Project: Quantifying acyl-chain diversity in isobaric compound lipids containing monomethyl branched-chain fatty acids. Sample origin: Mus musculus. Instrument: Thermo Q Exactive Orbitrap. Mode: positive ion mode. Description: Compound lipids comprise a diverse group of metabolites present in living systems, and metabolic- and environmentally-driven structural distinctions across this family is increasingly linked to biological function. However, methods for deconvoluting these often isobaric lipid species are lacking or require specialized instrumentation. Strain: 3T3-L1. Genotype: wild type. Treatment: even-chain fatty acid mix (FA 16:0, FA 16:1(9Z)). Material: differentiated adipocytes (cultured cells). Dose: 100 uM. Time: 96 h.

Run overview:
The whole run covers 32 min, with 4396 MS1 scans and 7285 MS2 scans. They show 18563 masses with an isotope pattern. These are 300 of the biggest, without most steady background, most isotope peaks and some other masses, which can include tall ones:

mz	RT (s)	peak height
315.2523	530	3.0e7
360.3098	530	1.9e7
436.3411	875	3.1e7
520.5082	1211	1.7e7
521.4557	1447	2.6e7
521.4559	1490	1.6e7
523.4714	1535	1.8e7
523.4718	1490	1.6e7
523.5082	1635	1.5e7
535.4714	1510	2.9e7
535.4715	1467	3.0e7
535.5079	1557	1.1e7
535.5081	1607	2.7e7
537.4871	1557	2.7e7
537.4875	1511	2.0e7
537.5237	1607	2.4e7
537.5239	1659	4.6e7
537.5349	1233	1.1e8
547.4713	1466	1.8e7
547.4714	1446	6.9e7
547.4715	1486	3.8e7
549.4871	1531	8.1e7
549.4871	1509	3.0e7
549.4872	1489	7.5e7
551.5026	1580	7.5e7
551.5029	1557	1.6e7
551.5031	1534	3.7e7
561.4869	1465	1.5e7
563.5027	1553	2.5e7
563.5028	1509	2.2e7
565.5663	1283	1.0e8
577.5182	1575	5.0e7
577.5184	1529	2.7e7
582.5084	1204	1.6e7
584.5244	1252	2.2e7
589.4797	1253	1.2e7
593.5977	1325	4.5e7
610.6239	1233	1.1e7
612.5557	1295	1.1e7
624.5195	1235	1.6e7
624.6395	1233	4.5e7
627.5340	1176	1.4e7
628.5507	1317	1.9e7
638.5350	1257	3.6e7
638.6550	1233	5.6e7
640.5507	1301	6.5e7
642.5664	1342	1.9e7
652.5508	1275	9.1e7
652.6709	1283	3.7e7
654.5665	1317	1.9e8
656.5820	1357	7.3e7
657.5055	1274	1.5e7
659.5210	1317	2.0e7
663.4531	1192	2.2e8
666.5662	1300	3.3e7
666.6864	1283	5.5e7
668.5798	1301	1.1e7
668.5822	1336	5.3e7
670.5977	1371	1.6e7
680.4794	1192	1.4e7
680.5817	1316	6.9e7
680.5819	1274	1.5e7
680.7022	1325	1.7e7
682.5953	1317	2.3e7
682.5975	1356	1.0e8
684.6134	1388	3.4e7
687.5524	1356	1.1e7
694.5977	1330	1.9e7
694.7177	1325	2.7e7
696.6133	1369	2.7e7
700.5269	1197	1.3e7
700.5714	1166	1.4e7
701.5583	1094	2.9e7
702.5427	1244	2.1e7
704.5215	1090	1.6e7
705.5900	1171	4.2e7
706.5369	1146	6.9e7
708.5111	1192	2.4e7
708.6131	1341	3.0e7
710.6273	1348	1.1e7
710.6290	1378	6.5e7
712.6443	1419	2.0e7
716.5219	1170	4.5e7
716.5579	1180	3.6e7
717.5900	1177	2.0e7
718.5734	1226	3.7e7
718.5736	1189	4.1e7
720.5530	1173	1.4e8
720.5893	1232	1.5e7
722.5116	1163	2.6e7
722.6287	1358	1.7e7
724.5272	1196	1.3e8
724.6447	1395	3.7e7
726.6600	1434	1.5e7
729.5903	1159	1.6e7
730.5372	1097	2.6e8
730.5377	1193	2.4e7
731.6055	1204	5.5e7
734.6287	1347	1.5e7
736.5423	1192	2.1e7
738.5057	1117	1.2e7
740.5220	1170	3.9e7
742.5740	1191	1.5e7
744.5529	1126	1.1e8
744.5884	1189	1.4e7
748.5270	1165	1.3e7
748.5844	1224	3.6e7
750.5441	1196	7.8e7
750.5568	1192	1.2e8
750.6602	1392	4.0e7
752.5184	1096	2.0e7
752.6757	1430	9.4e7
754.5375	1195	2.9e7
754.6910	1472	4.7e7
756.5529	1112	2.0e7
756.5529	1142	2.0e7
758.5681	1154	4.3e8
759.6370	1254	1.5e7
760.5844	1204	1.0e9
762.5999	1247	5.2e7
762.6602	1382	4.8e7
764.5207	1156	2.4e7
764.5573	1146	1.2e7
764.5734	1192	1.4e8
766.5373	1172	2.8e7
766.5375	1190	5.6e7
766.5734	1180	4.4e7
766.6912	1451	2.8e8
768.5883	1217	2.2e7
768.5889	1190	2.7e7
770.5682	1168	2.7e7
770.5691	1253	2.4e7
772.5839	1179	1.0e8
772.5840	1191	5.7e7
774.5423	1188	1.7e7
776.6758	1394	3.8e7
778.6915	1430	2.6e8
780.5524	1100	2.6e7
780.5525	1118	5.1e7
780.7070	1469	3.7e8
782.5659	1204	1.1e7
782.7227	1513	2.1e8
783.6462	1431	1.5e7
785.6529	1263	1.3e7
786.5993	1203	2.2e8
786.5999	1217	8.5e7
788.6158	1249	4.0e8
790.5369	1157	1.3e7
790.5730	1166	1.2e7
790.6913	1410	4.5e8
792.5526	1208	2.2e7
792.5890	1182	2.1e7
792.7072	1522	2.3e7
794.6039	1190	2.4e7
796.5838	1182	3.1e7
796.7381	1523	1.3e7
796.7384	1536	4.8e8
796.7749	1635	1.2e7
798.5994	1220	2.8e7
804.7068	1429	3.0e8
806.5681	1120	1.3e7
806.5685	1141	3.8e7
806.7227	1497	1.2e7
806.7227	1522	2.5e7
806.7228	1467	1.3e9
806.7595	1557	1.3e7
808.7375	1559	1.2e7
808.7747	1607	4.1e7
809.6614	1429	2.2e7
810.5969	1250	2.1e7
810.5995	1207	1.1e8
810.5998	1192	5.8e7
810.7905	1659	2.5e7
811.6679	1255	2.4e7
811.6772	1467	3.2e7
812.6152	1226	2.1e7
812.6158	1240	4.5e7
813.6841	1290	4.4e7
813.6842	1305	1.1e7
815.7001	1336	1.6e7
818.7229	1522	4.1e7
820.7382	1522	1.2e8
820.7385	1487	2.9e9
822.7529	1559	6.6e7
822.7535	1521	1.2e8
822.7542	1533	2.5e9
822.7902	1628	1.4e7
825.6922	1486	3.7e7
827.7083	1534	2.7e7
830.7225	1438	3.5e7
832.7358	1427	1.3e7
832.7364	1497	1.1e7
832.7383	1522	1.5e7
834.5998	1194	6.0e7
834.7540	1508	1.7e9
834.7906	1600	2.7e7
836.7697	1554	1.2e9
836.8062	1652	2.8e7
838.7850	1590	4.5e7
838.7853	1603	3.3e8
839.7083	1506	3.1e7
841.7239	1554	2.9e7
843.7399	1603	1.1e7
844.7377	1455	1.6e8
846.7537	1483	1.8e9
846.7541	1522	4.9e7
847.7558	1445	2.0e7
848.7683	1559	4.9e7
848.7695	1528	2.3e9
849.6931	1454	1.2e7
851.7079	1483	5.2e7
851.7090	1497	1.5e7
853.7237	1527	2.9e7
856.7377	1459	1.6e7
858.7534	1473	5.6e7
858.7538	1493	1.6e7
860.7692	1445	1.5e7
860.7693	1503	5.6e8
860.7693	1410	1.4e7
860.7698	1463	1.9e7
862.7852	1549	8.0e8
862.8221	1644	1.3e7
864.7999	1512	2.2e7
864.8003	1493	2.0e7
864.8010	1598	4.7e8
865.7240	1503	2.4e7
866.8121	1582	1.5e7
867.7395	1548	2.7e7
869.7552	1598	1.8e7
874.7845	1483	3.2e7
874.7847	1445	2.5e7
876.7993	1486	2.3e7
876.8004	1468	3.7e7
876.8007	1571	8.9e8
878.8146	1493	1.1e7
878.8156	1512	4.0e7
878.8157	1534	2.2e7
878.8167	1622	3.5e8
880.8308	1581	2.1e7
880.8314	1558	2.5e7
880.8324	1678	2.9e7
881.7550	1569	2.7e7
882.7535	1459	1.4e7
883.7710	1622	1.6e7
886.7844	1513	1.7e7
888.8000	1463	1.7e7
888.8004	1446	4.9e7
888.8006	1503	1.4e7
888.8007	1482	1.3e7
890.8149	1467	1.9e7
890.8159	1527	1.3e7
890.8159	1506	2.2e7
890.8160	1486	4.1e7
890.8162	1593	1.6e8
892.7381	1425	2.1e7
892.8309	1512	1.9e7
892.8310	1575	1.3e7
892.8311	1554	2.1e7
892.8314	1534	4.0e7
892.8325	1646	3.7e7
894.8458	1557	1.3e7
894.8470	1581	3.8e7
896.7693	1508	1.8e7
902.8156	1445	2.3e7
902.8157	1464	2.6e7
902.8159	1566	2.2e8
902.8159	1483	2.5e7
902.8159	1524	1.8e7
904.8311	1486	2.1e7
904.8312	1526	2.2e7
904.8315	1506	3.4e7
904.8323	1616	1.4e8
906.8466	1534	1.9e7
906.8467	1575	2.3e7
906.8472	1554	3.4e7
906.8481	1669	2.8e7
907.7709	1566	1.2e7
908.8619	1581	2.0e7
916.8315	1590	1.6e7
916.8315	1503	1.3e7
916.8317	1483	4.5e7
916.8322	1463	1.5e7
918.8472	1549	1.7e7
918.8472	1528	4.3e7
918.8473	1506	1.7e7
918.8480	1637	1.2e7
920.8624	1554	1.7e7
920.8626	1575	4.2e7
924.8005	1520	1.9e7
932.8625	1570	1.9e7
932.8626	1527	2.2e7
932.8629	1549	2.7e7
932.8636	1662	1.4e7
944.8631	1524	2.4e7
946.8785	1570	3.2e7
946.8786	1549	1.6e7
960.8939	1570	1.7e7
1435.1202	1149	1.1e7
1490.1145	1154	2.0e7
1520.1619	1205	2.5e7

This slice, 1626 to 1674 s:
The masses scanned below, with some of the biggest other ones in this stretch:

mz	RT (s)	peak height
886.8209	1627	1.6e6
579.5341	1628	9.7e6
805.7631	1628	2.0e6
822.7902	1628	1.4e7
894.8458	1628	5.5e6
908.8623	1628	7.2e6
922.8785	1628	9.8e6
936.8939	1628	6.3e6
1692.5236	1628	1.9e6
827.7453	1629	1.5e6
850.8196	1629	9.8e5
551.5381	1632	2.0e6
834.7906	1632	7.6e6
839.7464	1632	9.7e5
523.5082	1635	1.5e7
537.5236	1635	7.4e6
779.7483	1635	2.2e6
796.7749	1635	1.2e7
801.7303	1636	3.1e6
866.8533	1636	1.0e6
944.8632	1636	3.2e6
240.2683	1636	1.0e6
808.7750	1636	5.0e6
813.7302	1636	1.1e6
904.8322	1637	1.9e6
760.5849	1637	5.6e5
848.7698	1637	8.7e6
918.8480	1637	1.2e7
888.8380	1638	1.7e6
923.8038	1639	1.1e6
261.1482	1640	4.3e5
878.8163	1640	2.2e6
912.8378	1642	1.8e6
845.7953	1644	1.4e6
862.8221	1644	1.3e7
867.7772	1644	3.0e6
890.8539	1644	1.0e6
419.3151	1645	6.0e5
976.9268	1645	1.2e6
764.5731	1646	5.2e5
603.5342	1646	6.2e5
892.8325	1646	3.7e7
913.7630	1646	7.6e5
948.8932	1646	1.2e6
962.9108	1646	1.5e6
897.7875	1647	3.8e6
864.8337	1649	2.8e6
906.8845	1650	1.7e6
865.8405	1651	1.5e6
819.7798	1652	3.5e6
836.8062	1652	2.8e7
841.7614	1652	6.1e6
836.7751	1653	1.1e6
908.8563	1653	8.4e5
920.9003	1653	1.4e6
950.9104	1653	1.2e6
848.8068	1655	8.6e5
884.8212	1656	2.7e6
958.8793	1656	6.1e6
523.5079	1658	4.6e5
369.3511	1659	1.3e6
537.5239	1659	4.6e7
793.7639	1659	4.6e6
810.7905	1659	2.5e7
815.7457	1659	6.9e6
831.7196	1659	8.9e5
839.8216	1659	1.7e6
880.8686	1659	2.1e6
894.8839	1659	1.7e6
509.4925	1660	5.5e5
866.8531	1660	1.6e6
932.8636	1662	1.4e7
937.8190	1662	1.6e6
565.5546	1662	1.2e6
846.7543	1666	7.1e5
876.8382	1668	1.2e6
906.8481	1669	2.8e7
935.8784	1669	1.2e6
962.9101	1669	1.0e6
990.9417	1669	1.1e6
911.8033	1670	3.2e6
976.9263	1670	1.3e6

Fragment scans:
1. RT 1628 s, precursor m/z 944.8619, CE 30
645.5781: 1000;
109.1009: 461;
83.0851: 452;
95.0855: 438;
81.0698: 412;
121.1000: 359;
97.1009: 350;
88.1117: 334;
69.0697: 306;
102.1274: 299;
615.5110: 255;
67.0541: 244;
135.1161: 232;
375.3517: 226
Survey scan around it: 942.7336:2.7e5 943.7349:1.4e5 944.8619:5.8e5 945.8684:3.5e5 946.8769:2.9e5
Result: Composition C60H114NO6+; not identified further. Class: Glycerolipids.
Peaks:
- 645.5781: C42H77O4+
- 135.1161: C10H15+
- 121.1000: C9H13+
- 109.1009: C8H13+
- 97.1009: C7H13+
- 95.0855: C7H11+
- 83.0851: C6H11+
- 81.0698: C6H9+
- 69.0697: C5H9+
- 67.0541: C5H7+

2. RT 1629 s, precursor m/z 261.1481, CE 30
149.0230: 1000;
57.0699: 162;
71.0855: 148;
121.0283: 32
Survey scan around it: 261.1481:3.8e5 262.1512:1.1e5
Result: Composition C16H21O3+; not identified further. Class: Benzene and substituted derivatives.
Peaks:
- 149.0230: C8H5O3+
- 71.0855: C5H11+
- 57.0699: C4H9+

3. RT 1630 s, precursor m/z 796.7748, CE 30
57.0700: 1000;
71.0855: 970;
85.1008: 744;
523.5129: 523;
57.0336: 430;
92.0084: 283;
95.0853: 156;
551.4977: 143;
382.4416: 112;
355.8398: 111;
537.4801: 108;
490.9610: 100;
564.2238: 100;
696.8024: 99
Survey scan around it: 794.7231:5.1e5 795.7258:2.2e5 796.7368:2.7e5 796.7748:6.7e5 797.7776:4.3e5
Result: Ion C50H102NO5+, likely [M+NH4]+ of C50H98O5; structure open. Class: Glycerolipids.
Peaks:
- 95.0853: C7H11+
- 85.1008: C6H13+
- 71.0855: C5H11+
- 57.0700: C4H9+
- 57.0336: C3H5O+

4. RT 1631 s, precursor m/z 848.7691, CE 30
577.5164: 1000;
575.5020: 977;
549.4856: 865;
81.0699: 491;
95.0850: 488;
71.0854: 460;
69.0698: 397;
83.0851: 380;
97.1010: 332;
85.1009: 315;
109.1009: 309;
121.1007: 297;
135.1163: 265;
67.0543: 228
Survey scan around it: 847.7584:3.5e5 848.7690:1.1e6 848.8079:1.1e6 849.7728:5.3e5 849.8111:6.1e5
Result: [M+NH4]+ of TG 50:2, C53H98O6 (rule-based lipid annotation).
Peaks:
- 577.5164: C37H69O4+
- 575.5020: C37H67O4+
- 549.4856: C35H65O4+
- 135.1163: C10H15+
- 121.1007: C9H13+
- 109.1009: C8H13+
- 97.1010: C7H13+
- 95.0850: C7H11+
- 85.1009: C6H13+
- 83.0851: C6H11+
- 81.0699: C6H9+
- 71.0854: C5H11+
- 69.0698: C5H9+
- 67.0543: C5H7+

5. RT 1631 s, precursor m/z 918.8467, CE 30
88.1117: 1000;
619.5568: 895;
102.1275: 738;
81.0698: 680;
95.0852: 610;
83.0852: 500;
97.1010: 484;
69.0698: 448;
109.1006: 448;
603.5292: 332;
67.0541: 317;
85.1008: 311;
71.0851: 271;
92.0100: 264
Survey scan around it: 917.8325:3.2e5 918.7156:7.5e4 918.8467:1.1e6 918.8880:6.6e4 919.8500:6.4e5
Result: Composition C58H112NO6+; not identified further. Class: Glycerolipids.
Peaks:
- 109.1006: C8H13+
- 97.1010: C7H13+
- 95.0852: C7H11+
- 85.1008: C6H13+
- 83.0852: C6H11+
- 81.0698: C6H9+
- 71.0851: C5H11+
- 69.0698: C5H9+
- 67.0541: C5H7+

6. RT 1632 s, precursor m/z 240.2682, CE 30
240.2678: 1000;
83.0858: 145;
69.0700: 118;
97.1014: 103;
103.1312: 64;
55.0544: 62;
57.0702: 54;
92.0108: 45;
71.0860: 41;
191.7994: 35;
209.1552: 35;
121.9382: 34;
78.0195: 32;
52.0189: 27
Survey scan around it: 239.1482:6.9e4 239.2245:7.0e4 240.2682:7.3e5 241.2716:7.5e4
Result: Composition C16H34N+; not identified further.
Peaks:
- 240.2678: C16H34N+ (precursor)
- 97.1014: C7H13+
- 83.0858: C6H11+
- 71.0860: C5H11+
- 69.0700: C5H9+
- 57.0702: C4H9+
- 55.0544: C4H7+

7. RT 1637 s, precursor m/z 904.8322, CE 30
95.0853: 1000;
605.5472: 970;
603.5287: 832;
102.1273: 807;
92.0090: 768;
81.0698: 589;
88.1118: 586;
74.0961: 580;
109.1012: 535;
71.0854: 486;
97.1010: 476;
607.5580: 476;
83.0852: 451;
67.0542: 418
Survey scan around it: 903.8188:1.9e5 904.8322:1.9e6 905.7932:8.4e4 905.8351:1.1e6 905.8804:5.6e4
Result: Composition C57H110NO6+; not identified further. Class: Glycerolipids.
Peaks:
- 605.5472: C39H73O4+
- 109.1012: C8H13+
- 97.1010: C7H13+
- 95.0853: C7H11+
- 83.0852: C6H11+
- 81.0698: C6H9+
- 71.0854: C5H11+
- 67.0542: C5H7+

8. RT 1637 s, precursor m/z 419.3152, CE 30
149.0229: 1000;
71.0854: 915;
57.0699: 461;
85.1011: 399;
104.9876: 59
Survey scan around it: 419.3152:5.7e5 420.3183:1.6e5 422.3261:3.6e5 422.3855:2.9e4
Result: Composition C26H43O4+; not identified further. Class: Benzene and substituted derivatives.
Peaks:
- 149.0229: C8H5O3+
- 85.1011: C6H13+
- 71.0854: C5H11+
- 57.0699: C4H9+

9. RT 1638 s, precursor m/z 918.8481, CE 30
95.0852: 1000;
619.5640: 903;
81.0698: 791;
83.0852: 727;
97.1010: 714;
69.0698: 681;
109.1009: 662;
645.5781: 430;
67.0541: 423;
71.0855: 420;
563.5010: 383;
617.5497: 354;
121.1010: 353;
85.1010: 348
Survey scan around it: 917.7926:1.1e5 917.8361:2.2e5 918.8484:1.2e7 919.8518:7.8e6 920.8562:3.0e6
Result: triacylglycerol; TG 55:2; C58H108O6; [M+NH4]+. Sum composition; the individual chains are not resolved.
Peaks:
- 645.5781: C42H77O4+
- 619.5640: C40H75O4+
- 617.5497: C40H73O4+
- 563.5010: C36H67O4+
- 121.1010: C9H13+
- 109.1009: C8H13+
- 97.1010: C7H13+
- 95.0852: C7H11+
- 85.1010: C6H13+
- 83.0852: C6H11+
- 81.0698: C6H9+
- 71.0855: C5H11+
- 69.0698: C5H9+
- 67.0541: C5H7+

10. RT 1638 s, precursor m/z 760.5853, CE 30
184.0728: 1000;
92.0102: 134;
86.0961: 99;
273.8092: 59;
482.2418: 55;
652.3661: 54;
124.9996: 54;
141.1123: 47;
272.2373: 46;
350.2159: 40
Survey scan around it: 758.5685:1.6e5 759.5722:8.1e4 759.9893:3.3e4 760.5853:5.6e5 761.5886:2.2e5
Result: Lipid: PC 34:1 (C42H82NO8P, [M+H]+). Sum composition; the individual chains are not resolved.
Peaks:
- 272.2373: C19H30N+
- 184.0728: C5H15NO4P+
- 124.9996: C2H6O4P+
- 86.0961: C5H12N+

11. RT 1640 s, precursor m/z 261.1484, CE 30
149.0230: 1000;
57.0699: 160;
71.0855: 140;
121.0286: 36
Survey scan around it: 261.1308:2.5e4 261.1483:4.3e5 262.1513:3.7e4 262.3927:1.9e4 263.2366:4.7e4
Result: Composition C16H21O3+; not identified further.
Peaks:
- 149.0230: C8H5O3+
- 71.0855: C5H11+
- 57.0699: C4H9+

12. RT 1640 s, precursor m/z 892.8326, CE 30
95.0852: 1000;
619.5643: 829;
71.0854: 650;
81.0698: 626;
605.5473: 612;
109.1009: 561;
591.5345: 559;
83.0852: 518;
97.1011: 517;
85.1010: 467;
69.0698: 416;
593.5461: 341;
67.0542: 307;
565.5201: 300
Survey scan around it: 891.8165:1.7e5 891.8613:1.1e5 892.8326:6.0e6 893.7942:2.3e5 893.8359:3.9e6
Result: Composition C56H110NO6+; not identified further. Class: Glycerolipids.
Peaks:
- 619.5643: C40H75O4+
- 605.5473: C39H73O4+
- 591.5345: C38H71O4+
- 109.1009: C8H13+
- 97.1011: C7H13+
- 95.0852: C7H11+
- 85.1010: C6H13+
- 83.0852: C6H11+
- 81.0698: C6H9+
- 71.0854: C5H11+
- 69.0698: C5H9+
- 67.0542: C5H7+

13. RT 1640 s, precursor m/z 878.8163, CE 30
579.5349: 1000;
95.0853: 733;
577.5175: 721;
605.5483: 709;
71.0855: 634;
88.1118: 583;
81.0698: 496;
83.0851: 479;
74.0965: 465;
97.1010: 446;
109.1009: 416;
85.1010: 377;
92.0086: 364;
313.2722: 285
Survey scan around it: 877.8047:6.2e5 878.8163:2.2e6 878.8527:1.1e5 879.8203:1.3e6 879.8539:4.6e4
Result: Composition C55H108NO6+; not identified further. Class: Glycerolipids.
Peaks:
- 605.5483: C39H73O4+
- 579.5349: C37H71O4+
- 577.5175: C37H69O4+
- 313.2722: C19H37O3+
- 109.1009: C8H13+
- 97.1010: C7H13+
- 95.0853: C7H11+
- 85.1010: C6H13+
- 83.0851: C6H11+
- 81.0698: C6H9+
- 71.0855: C5H11+

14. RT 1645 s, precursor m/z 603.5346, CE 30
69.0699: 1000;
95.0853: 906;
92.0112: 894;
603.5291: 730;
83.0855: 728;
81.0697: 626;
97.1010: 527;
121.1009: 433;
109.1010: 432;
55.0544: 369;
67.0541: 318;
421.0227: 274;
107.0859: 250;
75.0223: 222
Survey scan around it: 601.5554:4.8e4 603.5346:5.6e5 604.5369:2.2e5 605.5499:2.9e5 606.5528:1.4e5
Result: Low-mass fragments fit 121.1009 C9H13+, 109.1010 C8H13+, 97.1010 C7H13+, 95.0853 C7H11+, 83.0855 C6H11+, 81.0697 C6H9+, 69.0699 C5H9+, 67.0541 C5H7+, 55.0544 C4H7+. No confident formula. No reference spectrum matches.

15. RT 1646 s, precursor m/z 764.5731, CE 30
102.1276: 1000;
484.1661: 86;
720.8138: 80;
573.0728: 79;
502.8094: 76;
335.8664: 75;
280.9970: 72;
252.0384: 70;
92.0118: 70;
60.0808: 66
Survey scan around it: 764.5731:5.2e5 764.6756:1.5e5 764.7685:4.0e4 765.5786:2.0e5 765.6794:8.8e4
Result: Low-mass fragments fit 102.1276 C6H16N+, 60.0808 C3H10N+. No confident formula. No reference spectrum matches.

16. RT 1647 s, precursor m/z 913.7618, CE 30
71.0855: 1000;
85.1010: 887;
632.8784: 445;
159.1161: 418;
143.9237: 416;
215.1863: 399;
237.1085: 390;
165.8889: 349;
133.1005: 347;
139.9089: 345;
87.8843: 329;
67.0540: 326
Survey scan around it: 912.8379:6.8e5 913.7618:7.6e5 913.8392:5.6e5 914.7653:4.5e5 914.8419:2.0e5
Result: Elutes with scan 12, and the two masses fit one molecule, C56H106O6, as [M+NH4]+ there and [M+K]+ here. The ion is then C56H106KO6+.
Peaks:
- 159.1161: C12H15+
- 133.1005: C10H13+
- 85.1010: C6H13+
- 71.0855: C5H11+
- 67.0540: C5H7+

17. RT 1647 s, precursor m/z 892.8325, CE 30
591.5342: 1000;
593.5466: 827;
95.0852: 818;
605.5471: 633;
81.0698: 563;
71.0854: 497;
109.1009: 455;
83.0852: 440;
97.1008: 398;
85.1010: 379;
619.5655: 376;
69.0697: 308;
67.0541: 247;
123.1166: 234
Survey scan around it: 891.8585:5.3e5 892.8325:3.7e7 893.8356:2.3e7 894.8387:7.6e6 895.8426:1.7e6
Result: Level 3: TG 53:1 | C56H106O6 | [M+NH4]+. Sum composition; the individual chains are not resolved.
Peaks:
- 619.5655: C40H75O4+
- 605.5471: C39H73O4+
- 591.5342: C38H71O4+
- 123.1166: C9H15+
- 109.1009: C8H13+
- 97.1008: C7H13+
- 95.0852: C7H11+
- 85.1010: C6H13+
- 83.0852: C6H11+
- 81.0698: C6H9+
- 71.0854: C5H11+
- 69.0697: C5H9+
- 67.0541: C5H7+

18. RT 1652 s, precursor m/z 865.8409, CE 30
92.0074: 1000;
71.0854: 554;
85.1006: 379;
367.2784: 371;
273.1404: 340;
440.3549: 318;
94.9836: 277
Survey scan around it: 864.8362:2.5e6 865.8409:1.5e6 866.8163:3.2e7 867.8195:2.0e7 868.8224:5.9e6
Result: Ion formula probably C55H110NO5+. What was isolated is the M+1 isotope of that ion.

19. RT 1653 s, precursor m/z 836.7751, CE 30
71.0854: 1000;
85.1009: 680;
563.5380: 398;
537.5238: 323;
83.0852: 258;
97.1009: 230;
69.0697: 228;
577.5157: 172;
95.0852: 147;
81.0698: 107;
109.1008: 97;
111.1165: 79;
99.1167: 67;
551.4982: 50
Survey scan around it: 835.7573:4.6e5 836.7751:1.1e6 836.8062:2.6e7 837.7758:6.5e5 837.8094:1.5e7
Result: Low-mass fragments fit 111.1165 C8H15+, 109.1008 C8H13+, 99.1167 C7H15+, 97.1009 C7H13+, 95.0852 C7H11+, 85.1009 C6H13+, 83.0852 C6H11+, 81.0698 C6H9+, 71.0854 C5H11+, 69.0697 C5H9+. No confident formula. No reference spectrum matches. The spectrum may be mixed.

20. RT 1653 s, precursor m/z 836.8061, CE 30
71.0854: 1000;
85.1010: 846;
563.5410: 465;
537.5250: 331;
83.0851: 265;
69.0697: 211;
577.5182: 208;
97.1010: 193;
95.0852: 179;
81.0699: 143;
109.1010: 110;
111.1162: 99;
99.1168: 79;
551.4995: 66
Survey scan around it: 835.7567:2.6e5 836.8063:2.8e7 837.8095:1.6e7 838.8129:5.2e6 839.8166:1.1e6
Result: Ion C53H106NO5+, likely [M+NH4]+ of C53H102O5; structure open.
Peaks:
- 111.1162: C8H15+
- 109.1010: C8H13+
- 99.1168: C7H15+
- 97.1010: C7H13+
- 95.0852: C7H11+
- 85.1010: C6H13+
- 83.0851: C6H11+
- 81.0699: C6H9+
- 71.0854: C5H11+
- 69.0697: C5H9+

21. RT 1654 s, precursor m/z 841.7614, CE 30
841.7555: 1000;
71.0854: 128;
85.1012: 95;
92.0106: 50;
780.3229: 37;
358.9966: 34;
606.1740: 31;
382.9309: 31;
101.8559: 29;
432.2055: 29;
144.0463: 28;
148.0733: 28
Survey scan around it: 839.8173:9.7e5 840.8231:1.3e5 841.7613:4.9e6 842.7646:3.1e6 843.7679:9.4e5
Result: Comes out with scan 20, and the two masses fit one molecule, C53H102O5, as [M+NH4]+ there and [M+Na]+ here. The ion is then C53H102NaO5+.
Peaks:
- 841.7555: C53H102NaO5+ (precursor)
- 85.1012: C6H13+
- 71.0854: C5H11+

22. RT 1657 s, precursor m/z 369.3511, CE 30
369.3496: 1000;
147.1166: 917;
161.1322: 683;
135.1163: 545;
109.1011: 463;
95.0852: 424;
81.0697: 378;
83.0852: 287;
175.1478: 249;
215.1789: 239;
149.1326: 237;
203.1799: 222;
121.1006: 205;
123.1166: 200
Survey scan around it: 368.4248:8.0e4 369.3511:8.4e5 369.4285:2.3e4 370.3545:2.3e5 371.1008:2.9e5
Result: Composition C27H45+; not identified further. Class: Steroids and steroid derivatives.
Peaks:
- 369.3496: C27H45+ (precursor)
- 215.1789: C16H23+
- 175.1478: C13H19+
- 161.1322: C12H17+
- 149.1326: C11H17+
- 147.1166: C11H15+
- 135.1163: C10H15+
- 123.1166: C9H15+
- 121.1006: C9H13+
- 109.1011: C8H13+
- 95.0852: C7H11+
- 83.0852: C6H11+
- 81.0697: C6H9+

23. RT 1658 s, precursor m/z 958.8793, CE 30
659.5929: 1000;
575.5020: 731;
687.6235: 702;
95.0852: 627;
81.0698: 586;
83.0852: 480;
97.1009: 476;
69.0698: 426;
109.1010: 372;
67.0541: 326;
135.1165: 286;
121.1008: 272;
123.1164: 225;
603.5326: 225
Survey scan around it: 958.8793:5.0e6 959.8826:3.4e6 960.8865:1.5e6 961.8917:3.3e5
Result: [M+NH4]+ of TG 58:3, C61H112O6 (rule-based lipid annotation).
Peaks:
- 603.5326: C39H71O4+
- 575.5020: C37H67O4+
- 135.1165: C10H15+
- 123.1164: C9H15+
- 121.1008: C9H13+
- 109.1010: C8H13+
- 97.1009: C7H13+
- 95.0852: C7H11+
- 83.0852: C6H11+
- 81.0698: C6H9+
- 69.0698: C5H9+
- 67.0541: C5H7+

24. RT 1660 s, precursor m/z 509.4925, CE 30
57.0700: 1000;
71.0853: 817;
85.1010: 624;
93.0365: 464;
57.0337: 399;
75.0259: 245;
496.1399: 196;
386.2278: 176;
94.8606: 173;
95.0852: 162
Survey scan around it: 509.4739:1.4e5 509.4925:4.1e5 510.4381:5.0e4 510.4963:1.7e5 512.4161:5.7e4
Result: Ion formula probably C33H65O3+.
Peaks:
- 95.0852: C7H11+
- 85.1010: C6H13+
- 71.0853: C5H11+
- 57.0700: C4H9+
- 57.0337: C3H5O+

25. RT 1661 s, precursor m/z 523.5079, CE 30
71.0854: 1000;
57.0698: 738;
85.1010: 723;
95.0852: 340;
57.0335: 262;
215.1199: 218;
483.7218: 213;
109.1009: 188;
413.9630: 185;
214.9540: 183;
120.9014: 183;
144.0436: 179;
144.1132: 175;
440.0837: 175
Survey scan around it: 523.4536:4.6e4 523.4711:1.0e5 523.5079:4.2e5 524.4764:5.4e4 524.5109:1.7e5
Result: Ion formula probably C34H67O3+.
Peaks:
- 109.1009: C8H13+
- 95.0852: C7H11+
- 85.1010: C6H13+
- 71.0854: C5H11+
- 57.0698: C4H9+
- 57.0335: C3H5O+

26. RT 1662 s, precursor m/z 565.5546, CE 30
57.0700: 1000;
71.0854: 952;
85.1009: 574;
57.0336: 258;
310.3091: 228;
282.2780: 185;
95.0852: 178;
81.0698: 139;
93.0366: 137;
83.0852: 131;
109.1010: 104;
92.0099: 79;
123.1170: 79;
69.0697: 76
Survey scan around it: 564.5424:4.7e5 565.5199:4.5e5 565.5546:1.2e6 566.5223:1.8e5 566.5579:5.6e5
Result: Formula candidates: C37H73O3+ 0.85. The first would be C37H72O3 as [M+H]+. Under C37H73O3+: fragment formulas: 123.1170 C9H15+, 109.1010 C8H13+, 95.0852 C7H11+, 85.1009 C6H13+, 83.0852 C6H11+, 81.0698 C6H9+, 71.0854 C5H11+, 69.0697 C5H9+, 57.0700 C4H9+, 57.0336 C3H5O+. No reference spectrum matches.

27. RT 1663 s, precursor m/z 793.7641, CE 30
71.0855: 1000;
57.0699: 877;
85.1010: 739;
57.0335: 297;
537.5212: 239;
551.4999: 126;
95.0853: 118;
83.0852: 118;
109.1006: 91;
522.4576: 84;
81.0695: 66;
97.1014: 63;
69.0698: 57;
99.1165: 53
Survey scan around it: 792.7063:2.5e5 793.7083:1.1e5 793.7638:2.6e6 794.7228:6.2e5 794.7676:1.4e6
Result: Ion C51H101O5+, likely [M+H]+ of C51H100O5; structure open. Class: Glycerolipids.
Peaks:
- 537.5212: C35H69O3+
- 109.1006: C8H13+
- 99.1165: C7H15+
- 97.1014: C7H13+
- 95.0853: C7H11+
- 85.1010: C6H13+
- 83.0852: C6H11+
- 81.0695: C6H9+
- 71.0855: C5H11+
- 69.0698: C5H9+
- 57.0699: C4H9+
- 57.0335: C3H5O+

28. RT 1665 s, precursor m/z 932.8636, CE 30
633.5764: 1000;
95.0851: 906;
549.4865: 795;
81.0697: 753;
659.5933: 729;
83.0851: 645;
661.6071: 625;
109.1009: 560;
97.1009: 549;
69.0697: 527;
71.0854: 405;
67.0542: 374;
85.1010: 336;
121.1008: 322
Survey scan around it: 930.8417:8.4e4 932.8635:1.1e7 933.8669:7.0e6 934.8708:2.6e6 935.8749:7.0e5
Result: Lipid: TG 56:2 (C59H110O6, [M+NH4]+). Only the total of carbons and double bonds is known.
Peaks:
- 659.5933: C43H79O4+
- 549.4865: C35H65O4+
- 121.1008: C9H13+
- 109.1009: C8H13+
- 97.1009: C7H13+
- 95.0851: C7H11+
- 85.1010: C6H13+
- 83.0851: C6H11+
- 81.0697: C6H9+
- 71.0854: C5H11+
- 69.0697: C5H9+
- 67.0542: C5H7+

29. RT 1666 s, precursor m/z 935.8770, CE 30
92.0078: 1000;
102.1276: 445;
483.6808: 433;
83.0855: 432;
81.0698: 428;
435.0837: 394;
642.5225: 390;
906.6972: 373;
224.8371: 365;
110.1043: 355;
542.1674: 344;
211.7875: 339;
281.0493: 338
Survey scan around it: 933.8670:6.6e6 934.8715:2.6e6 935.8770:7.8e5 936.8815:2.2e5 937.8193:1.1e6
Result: Ion formula probably C58H115N2O6+. Another ion of the same compound would help confirm this. Much of the strong signal is not assigned to this ion.

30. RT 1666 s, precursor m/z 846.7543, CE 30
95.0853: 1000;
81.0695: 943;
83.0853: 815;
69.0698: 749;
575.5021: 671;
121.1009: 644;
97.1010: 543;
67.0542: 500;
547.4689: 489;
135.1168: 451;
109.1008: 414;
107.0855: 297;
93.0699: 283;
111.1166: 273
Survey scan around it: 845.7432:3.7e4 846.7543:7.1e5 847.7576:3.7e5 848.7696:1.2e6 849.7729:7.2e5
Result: Ion C53H100NO6+, likely [M+NH4]+ of C53H96O6; structure open. Class: Glycerolipids.
Peaks:
- 575.5021: C37H67O4+
- 547.4689: C35H63O4+
- 135.1168: C10H15+
- 121.1009: C9H13+
- 111.1166: C8H15+
- 109.1008: C8H13+
- 107.0855: C8H11+
- 97.1010: C7H13+
- 95.0853: C7H11+
- 93.0699: C7H9+
- 83.0853: C6H11+
- 81.0695: C6H9+
- 69.0698: C5H9+
- 67.0542: C5H7+

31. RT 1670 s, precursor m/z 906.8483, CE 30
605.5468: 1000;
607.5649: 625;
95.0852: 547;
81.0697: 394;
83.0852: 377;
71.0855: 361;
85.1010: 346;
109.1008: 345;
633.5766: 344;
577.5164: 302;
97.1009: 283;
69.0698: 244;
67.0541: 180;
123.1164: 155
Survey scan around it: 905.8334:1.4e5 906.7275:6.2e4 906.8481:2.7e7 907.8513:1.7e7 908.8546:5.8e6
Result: triacylglycerol; TG 54:1; C57H108O6; [M+NH4]+. Sum composition; the individual chains are not resolved.
Peaks:
- 607.5649: C39H75O4+
- 605.5468: C39H73O4+
- 577.5164: C37H69O4+
- 123.1164: C9H15+
- 109.1008: C8H13+
- 97.1009: C7H13+
- 95.0852: C7H11+
- 85.1010: C6H13+
- 83.0852: C6H11+
- 81.0697: C6H9+
- 71.0855: C5H11+
- 69.0698: C5H9+
- 67.0541: C5H7+

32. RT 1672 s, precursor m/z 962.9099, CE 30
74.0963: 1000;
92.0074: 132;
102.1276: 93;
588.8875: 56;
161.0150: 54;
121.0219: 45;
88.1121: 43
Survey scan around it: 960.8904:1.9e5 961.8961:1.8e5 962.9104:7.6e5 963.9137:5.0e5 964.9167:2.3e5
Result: Composition C61H120NO6+; not identified further. Class: Glycerolipids.

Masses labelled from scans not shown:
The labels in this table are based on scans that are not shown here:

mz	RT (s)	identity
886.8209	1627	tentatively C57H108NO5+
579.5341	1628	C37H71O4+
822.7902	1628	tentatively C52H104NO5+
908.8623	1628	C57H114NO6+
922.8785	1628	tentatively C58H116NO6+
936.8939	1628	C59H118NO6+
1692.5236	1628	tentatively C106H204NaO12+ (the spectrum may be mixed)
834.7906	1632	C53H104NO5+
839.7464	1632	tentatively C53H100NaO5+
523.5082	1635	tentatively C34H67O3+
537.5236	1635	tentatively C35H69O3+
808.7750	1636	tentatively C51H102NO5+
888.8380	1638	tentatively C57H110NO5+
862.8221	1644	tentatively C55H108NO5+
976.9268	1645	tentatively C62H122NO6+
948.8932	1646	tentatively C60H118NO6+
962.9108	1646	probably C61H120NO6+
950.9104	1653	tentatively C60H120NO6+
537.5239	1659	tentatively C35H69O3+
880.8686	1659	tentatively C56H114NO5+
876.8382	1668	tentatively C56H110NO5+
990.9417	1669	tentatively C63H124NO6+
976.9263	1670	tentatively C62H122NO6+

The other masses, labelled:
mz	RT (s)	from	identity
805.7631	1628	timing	probably [M+H]+ of the molecule that gives 822.7902 (tentatively C52H100O5)
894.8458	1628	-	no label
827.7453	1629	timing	probably [M+Na]+ of the molecule that gives 822.7902 (tentatively C52H100O5)
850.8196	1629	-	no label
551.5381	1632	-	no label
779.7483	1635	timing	probably [M+H]+ of the molecule that gives 796.7749 (C50H98O5)
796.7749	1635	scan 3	probably C50H98O5 [M+NH4]+
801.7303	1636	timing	probably [M+Na]+ of the molecule that gives 796.7749 (C50H98O5)
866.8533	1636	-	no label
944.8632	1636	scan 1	C60H114NO6+
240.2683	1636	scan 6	C16H34N+
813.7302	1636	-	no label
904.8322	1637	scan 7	C57H110NO6+
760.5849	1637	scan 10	PC 34:1, C42H82NO8P [M+H]+
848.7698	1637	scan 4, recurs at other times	TG 50:2, C53H98O6 [M+NH4]+ (perhaps background, or a peak's tail)
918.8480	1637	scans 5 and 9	TG 55:2, C58H108O6 [M+NH4]+
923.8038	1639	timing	probably [M+Na]+ of the molecule that gives 918.8480 (TG 55:2)
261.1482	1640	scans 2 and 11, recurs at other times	C16H21O3+ (perhaps background, or a peak's tail)
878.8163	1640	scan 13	C55H108NO6+
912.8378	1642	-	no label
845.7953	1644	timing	probably [M+H]+ of the molecule that gives 862.8221 (tentatively C55H104O5)
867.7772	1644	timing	probably [M+Na]+ of the molecule that gives 862.8221 (tentatively C55H104O5)
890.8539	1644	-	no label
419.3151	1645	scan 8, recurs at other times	C26H43O4+ (perhaps background, or a peak's tail)
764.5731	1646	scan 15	no label
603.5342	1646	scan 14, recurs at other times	no label (perhaps background, or a peak's tail)
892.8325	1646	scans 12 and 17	TG 53:1, C56H106O6 [M+NH4]+
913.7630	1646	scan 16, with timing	probably [M+K]+ of the molecule that gives 892.8325 (TG 53:1)
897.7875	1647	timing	probably [M+Na]+ of the molecule that gives 892.8325 (TG 53:1)
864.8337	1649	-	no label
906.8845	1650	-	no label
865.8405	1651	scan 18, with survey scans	probably an isotope peak of 864.8337
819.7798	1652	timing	probably [M+H]+ of the molecule that gives 836.8062 (C53H102O5)
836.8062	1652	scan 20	probably C53H102O5 [M+NH4]+
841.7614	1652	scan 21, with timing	probably [M+Na]+ of the molecule that gives 836.8062 (C53H102O5)
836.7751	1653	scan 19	no label
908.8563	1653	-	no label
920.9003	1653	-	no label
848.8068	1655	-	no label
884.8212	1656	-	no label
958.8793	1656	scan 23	TG 58:3, C61H112O6 [M+NH4]+
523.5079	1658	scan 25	tentatively C34H67O3+
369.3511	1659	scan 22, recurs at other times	C27H45+ (perhaps background, or a peak's tail)
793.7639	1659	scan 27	probably C51H100O5 [M+H]+
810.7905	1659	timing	probably [M+NH4]+ of the molecule that gives 793.7639 (C51H100O5)
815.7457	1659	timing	probably [M+Na]+ of the molecule that gives 793.7639 (C51H100O5)
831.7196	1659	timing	probably [M+K]+ of the molecule that gives 793.7639 (C51H100O5)
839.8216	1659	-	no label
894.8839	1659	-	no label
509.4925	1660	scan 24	tentatively C33H65O3+
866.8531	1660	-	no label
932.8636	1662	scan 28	TG 56:2, C59H110O6 [M+NH4]+
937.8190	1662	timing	probably [M+Na]+ of the molecule that gives 932.8636 (TG 56:2)
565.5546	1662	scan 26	no label
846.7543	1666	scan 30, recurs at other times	probably C53H96O6 [M+NH4]+ (perhaps background, or a peak's tail)
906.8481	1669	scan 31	TG 54:1, C57H108O6 [M+NH4]+
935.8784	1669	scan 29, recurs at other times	tentatively C58H115N2O6+ (the spectrum may be mixed) (perhaps background, or a peak's tail)
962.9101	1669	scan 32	C61H120NO6+
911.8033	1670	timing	probably [M+Na]+ of the molecule that gives 906.8481 (TG 54:1)

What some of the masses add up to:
- At 1628 s, 3 masses probably come from one molecule, C52H100O5: 822.7902 [M+NH4]+, 805.7631 [M+H]+ and 827.7453 [M+Na]+.
- At 1635 s, 3 masses probably come from one molecule, C50H98O5: 796.7749 [M+NH4]+, 779.7483 [M+H]+ and 801.7303 [M+Na]+.
- At 1637 s, 2 masses probably come from one molecule, TG 55:2 (C58H108O6): 918.8480 [M+NH4]+ and 923.8038 [M+Na]+.
- At 1644 s, 3 masses probably come from one molecule, C55H104O5: 862.8221 [M+NH4]+, 845.7953 [M+H]+ and 867.7772 [M+Na]+.
- At 1646 s, 3 masses probably come from one molecule, TG 53:1 (C56H106O6): 892.8325 [M+NH4]+, 897.7875 [M+Na]+ and 913.7630 [M+K]+.
- At 1652 s, 3 masses probably come from one molecule, C53H102O5: 836.8062 [M+NH4]+, 819.7798 [M+H]+ and 841.7614 [M+Na]+.
- At 1659 s, 4 masses probably come from one molecule, C51H100O5: 793.7639 [M+H]+, 815.7457 [M+Na]+, 810.7905 [M+NH4]+ and 831.7196 [M+K]+.
- At 1662 s, 2 masses probably come from one molecule, TG 56:2 (C59H110O6): 932.8636 [M+NH4]+ and 937.8190 [M+Na]+.
- At 1669 s, 2 masses probably come from one molecule, TG 54:1 (C57H108O6): 906.8481 [M+NH4]+ and 911.8033 [M+Na]+.